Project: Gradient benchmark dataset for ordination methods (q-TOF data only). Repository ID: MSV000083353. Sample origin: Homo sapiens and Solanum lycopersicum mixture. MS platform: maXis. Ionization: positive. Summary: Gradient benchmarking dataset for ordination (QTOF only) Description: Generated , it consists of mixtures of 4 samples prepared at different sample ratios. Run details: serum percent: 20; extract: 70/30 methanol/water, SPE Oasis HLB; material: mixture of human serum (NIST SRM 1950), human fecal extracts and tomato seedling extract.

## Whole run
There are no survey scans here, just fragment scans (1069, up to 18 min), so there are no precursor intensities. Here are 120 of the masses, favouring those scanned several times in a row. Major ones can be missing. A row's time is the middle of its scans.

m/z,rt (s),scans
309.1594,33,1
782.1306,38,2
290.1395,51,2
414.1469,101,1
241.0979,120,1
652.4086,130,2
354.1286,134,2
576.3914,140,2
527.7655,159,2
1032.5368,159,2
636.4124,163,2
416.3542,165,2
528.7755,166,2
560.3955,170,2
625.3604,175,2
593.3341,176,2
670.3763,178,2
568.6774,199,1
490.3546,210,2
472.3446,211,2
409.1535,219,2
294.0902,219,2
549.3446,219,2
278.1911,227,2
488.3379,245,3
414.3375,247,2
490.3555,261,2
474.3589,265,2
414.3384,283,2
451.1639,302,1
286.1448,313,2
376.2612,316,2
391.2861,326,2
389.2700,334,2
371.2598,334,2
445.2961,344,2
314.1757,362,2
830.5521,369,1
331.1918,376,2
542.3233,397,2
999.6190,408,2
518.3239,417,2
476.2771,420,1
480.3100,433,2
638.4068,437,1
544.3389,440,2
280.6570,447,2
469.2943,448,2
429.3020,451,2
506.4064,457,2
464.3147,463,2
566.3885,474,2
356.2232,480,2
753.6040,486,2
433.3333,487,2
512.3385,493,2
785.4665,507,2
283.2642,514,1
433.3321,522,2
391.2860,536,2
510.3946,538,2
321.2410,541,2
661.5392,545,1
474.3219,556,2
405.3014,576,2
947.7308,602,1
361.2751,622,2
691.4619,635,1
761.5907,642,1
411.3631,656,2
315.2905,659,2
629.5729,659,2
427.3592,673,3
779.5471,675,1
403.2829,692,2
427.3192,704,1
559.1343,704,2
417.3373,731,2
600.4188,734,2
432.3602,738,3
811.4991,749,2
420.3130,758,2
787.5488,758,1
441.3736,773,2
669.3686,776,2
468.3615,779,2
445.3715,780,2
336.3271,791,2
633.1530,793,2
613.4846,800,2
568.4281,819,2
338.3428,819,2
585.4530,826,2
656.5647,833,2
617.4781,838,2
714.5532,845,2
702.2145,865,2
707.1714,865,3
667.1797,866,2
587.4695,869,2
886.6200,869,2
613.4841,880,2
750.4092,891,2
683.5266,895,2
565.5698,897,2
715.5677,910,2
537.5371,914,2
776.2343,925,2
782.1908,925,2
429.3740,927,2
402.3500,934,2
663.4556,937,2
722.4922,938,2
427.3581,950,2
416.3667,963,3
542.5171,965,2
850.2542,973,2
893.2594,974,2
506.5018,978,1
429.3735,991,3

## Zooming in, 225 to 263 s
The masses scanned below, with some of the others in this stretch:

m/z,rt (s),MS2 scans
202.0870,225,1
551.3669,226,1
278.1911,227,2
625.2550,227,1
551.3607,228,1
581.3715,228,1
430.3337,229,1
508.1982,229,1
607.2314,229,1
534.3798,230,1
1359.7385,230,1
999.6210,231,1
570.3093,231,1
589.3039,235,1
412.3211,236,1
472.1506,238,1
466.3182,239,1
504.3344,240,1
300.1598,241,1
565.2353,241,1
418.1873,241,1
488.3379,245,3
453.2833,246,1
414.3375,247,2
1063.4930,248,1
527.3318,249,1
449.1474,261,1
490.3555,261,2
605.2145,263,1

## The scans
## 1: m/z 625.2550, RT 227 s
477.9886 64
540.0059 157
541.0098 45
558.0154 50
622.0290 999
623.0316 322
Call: Ion formula probably C36H37N2O8+. Much of the strong signal is not assigned to this ion.

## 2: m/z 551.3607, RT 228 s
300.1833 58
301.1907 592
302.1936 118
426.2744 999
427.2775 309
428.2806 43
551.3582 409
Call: Ion formula probably C32H47N4O4+. Confidence 0.50.
Peaks: 551.3582 C32H47N4O4+ precursor; 426.2744 C25H36N3O3+; 301.1907 C18H25N2O2+

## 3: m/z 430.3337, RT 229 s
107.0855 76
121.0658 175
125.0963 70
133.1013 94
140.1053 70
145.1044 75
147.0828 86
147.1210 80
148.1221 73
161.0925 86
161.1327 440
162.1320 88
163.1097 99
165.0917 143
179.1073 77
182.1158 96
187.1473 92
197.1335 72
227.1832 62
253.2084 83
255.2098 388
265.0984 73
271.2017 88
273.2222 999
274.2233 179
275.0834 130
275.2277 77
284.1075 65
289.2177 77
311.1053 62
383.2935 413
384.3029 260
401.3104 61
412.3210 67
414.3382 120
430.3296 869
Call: Ion formula probably C27H44NO3+. Confidence 0.74.
Peaks: 430.3296 C27H44NO3+ precursor; 412.3210 C27H42NO2+; 384.3029 C26H40O2+•; 383.2935 C26H39O2+; 289.2177 C19H29O2+; 273.2222 C19H29O+; 255.2098 C19H27+; 197.1335 C15H17+; 187.1473 C14H19+; 179.1073 C11H15O2+; 165.0917 C10H13O2+; 161.1327 C12H17+; 133.1013 C10H13+; 125.0963 C8H13O+; 121.0658 C8H9O+; 107.0855 C8H11+

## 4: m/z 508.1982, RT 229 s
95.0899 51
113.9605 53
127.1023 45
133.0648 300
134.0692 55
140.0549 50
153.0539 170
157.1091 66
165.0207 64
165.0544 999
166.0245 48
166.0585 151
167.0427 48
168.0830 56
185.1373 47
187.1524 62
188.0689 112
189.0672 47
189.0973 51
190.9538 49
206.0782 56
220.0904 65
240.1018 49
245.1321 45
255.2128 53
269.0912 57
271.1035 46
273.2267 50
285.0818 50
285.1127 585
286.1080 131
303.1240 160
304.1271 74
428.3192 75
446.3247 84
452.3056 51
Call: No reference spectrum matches. Formula candidates: C20H34N3O10S+ 0.19.

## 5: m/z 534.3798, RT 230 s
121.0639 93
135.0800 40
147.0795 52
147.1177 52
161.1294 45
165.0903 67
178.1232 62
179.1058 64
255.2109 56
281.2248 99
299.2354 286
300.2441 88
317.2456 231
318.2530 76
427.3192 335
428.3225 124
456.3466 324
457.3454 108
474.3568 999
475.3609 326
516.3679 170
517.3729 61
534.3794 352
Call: Composition C31H52NO6+; not identified further. Confidence 0.96. Class: Steroids and steroid derivatives. This scan alone may not settle the call.
Peaks: 534.3794 C31H52NO6+ precursor; 516.3679 C31H50NO5+; 474.3568 C29H48NO4+; 456.3466 C29H46NO3+; 427.3192 C28H43O3+; 255.2109 C19H27+; 178.1232 C11H16NO+; 165.0903 C10H13O2+; 147.1177 C11H15+; 135.0800 C9H11O+

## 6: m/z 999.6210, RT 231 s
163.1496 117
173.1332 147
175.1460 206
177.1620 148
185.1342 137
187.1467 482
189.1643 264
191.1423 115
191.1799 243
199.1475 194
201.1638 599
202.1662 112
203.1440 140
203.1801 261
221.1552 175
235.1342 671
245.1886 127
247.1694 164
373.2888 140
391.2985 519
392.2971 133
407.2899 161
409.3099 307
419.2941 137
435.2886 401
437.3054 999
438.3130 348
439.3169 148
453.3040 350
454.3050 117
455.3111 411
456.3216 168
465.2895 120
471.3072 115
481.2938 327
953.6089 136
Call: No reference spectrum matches. No formula scored well. Small ions: 173.1332 C13H17+.

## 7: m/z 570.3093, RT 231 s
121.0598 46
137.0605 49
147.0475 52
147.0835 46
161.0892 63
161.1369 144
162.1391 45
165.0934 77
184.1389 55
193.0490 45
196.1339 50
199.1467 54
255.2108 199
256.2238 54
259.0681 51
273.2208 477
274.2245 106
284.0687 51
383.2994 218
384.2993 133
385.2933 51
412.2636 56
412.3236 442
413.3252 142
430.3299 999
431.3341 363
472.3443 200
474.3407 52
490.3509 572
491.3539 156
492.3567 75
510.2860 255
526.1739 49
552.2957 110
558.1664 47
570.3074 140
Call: Likely formula C29H47NO8S ([M+H]+, ion C29H48NO8S+).

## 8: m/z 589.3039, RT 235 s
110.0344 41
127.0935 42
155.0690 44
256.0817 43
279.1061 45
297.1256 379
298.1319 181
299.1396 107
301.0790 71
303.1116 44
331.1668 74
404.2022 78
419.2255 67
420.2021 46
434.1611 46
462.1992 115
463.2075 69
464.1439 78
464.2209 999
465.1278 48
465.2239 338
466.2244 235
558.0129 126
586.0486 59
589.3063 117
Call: Likely formula C33H40N4O6 ([M+H]+, ion C33H41N4O6+). Confidence 0.78. Class: Tetrapyrroles and derivatives.
Chance of each structure for C33H40N4O6 [M+H]+: 0.47 CCC1=C(C)C(C=c2[nH]c(=Cc3[nH]c(CC4NC(=O)C(C)=C4CC)c(C)c3CCC(=O)O)c(CCC(=O)O)c2C)=NC1=O; 0.53 not listed
Peaks: 589.3063 C33H41N4O6+ precursor; 466.2244 C27H32NO6+; 434.1611 C25H24NO6+; 331.1668 C18H23N2O4+; 303.1116 C19H15N2O2+; 299.1396 C17H19N2O3+; 297.1256 C20H15N3+•; 256.0817 C11H14NO6+; 110.0344 C4H4N3O+

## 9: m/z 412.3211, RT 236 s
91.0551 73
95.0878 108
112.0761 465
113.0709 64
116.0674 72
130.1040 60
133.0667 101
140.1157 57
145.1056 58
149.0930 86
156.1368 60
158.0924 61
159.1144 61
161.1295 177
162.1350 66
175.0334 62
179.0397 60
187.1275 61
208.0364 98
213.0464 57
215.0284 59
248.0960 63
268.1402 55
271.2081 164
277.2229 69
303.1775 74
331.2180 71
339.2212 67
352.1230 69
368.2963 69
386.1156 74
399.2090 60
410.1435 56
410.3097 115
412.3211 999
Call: Ion formula probably C27H42NO2+. This scan alone may not settle the call.

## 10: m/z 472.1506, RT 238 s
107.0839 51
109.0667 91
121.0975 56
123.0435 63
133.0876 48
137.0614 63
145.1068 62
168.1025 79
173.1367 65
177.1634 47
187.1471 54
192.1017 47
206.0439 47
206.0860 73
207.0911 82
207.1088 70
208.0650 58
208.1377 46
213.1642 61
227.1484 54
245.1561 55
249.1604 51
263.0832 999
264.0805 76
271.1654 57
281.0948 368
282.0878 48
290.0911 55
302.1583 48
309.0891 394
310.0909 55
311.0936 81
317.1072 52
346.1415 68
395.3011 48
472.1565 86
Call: Likely formula C26H21N3O6 ([M+H]+, ion C26H22N3O6+). This scan alone may not settle the call. Confidence 0.82.
Chance of each structure for C26H21N3O6 [M+H]+: 0.17 O=C(NC(Cc1ccc(O)cc1)C(=O)O)c1cc2c([nH]c3ccccc32)c(-c2ccc(CO)o2)n1 (in silico); 0.83 not listed
Peaks: 472.1565 C26H22N3O6+ precursor; 317.1072 C23H13N2+; 309.0891 C20H11N3O+•; 282.0878 C15H12N3O3+; 281.0948 C19H11N3+•; 263.0832 C16H11N2O2+; 207.0911 C14H11N2+; 192.1017 C11H14NO2+; 123.0435 C7H7O2+

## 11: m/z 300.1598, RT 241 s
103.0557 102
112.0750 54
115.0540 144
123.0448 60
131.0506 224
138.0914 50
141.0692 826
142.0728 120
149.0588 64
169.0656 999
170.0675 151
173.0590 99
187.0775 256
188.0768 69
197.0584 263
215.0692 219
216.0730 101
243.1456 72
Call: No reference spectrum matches. Formula candidates: C18H22NO3+ 0.70. Top candidate: [M+H]+ of C18H21NO3. Under C18H22NO3+: assigned ions: 173.0590 C11H9O2+, 169.0656 C12H9O+, 141.0692 C11H9+, 138.0914 C8H12NO+, 123.0448 C7H7O2+, 115.0540 C9H7+, 112.0750 C6H10NO+.

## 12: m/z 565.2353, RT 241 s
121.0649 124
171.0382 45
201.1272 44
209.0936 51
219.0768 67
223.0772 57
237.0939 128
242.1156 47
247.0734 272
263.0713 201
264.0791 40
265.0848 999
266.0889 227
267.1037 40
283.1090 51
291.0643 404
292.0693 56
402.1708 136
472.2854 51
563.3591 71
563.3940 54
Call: Composition C34H33N2O6+; not identified further.

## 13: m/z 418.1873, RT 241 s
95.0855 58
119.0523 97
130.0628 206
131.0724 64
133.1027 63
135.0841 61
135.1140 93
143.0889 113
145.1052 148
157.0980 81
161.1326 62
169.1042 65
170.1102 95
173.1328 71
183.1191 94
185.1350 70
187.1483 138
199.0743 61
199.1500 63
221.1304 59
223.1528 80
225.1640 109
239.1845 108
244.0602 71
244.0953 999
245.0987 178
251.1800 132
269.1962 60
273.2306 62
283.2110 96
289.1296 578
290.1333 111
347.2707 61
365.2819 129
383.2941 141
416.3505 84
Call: Ion formula probably C22H28NO7+. Confidence 0.54.
Peaks: 289.1296 C13H21O7+; 251.1800 C19H23+; 244.0953 C11H16O6+•; 244.0602 C13H10NO4+; 225.1640 C17H21+; 187.1483 C14H19+; 173.1328 C13H17+; 161.1326 C12H17+; 95.0855 C7H11+

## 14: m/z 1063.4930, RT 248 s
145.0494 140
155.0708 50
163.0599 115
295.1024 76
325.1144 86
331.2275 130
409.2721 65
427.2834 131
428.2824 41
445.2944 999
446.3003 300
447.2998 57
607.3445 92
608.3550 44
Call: Likely formula C50H78O24 ([M+H]+, ion C50H79O24+). Confidence 0.96. Class: Steroids and steroid derivatives.
Peaks: 445.2944 C27H41O5+; 427.2834 C27H39O4+; 409.2721 C27H37O3+; 331.2275 C21H31O3+; 325.1144 C12H21O10+; 295.1024 C11H19O9+; 163.0599 C6H11O5+; 155.0708 C8H11O3+; 145.0494 C6H9O4+

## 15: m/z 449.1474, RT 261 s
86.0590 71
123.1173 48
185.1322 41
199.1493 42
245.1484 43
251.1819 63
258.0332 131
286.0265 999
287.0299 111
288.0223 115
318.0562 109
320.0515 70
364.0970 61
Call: Likely formula C22H25ClN2O6 ([M+H]+, ion C22H26ClN2O6+). Confidence 0.88.
Chance of each structure for C22H25ClN2O6 [M+H]+: 0.22 CCOC(=O)c1c(COCCNC(C)=O)nc(C)c(C(=O)OC)c1-c1ccccc1Cl (in silico); 0.78 not listed
Peaks: 318.0562 C19H11ClN2O+•; 286.0265 C15H9ClNO3+; 258.0332 C14H9ClNO2+; 199.1493 C15H19+; 185.1322 C14H17+; 123.1173 C9H15+

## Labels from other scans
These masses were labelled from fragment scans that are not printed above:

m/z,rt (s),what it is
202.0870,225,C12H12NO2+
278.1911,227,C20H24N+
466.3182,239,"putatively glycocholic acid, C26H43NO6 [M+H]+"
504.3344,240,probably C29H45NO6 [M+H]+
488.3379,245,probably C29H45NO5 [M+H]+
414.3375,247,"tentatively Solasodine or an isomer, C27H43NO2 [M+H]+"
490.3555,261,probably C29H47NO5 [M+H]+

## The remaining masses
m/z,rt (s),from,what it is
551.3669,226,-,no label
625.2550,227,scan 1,tentatively C36H37N2O8+ (the spectrum may be mixed)
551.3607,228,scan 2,tentatively C32H47N4O4+
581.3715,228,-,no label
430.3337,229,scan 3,tentatively C27H44NO3+
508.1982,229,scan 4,no label
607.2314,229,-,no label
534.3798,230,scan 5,probably C31H52NO6+
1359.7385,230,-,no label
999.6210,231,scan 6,no label
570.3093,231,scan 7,probably C29H47NO8S [M+H]+
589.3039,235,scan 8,probably C33H40N4O6 [M+H]+
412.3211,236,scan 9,tentatively C27H42NO2+
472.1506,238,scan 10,probably C26H21N3O6 [M+H]+
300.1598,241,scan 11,no label
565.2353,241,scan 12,probably C34H33N2O6+
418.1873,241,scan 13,tentatively C22H28NO7+
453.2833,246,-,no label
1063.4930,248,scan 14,probably C50H78O24 [M+H]+
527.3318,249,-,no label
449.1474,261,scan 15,probably C22H25ClN2O6 [M+H]+
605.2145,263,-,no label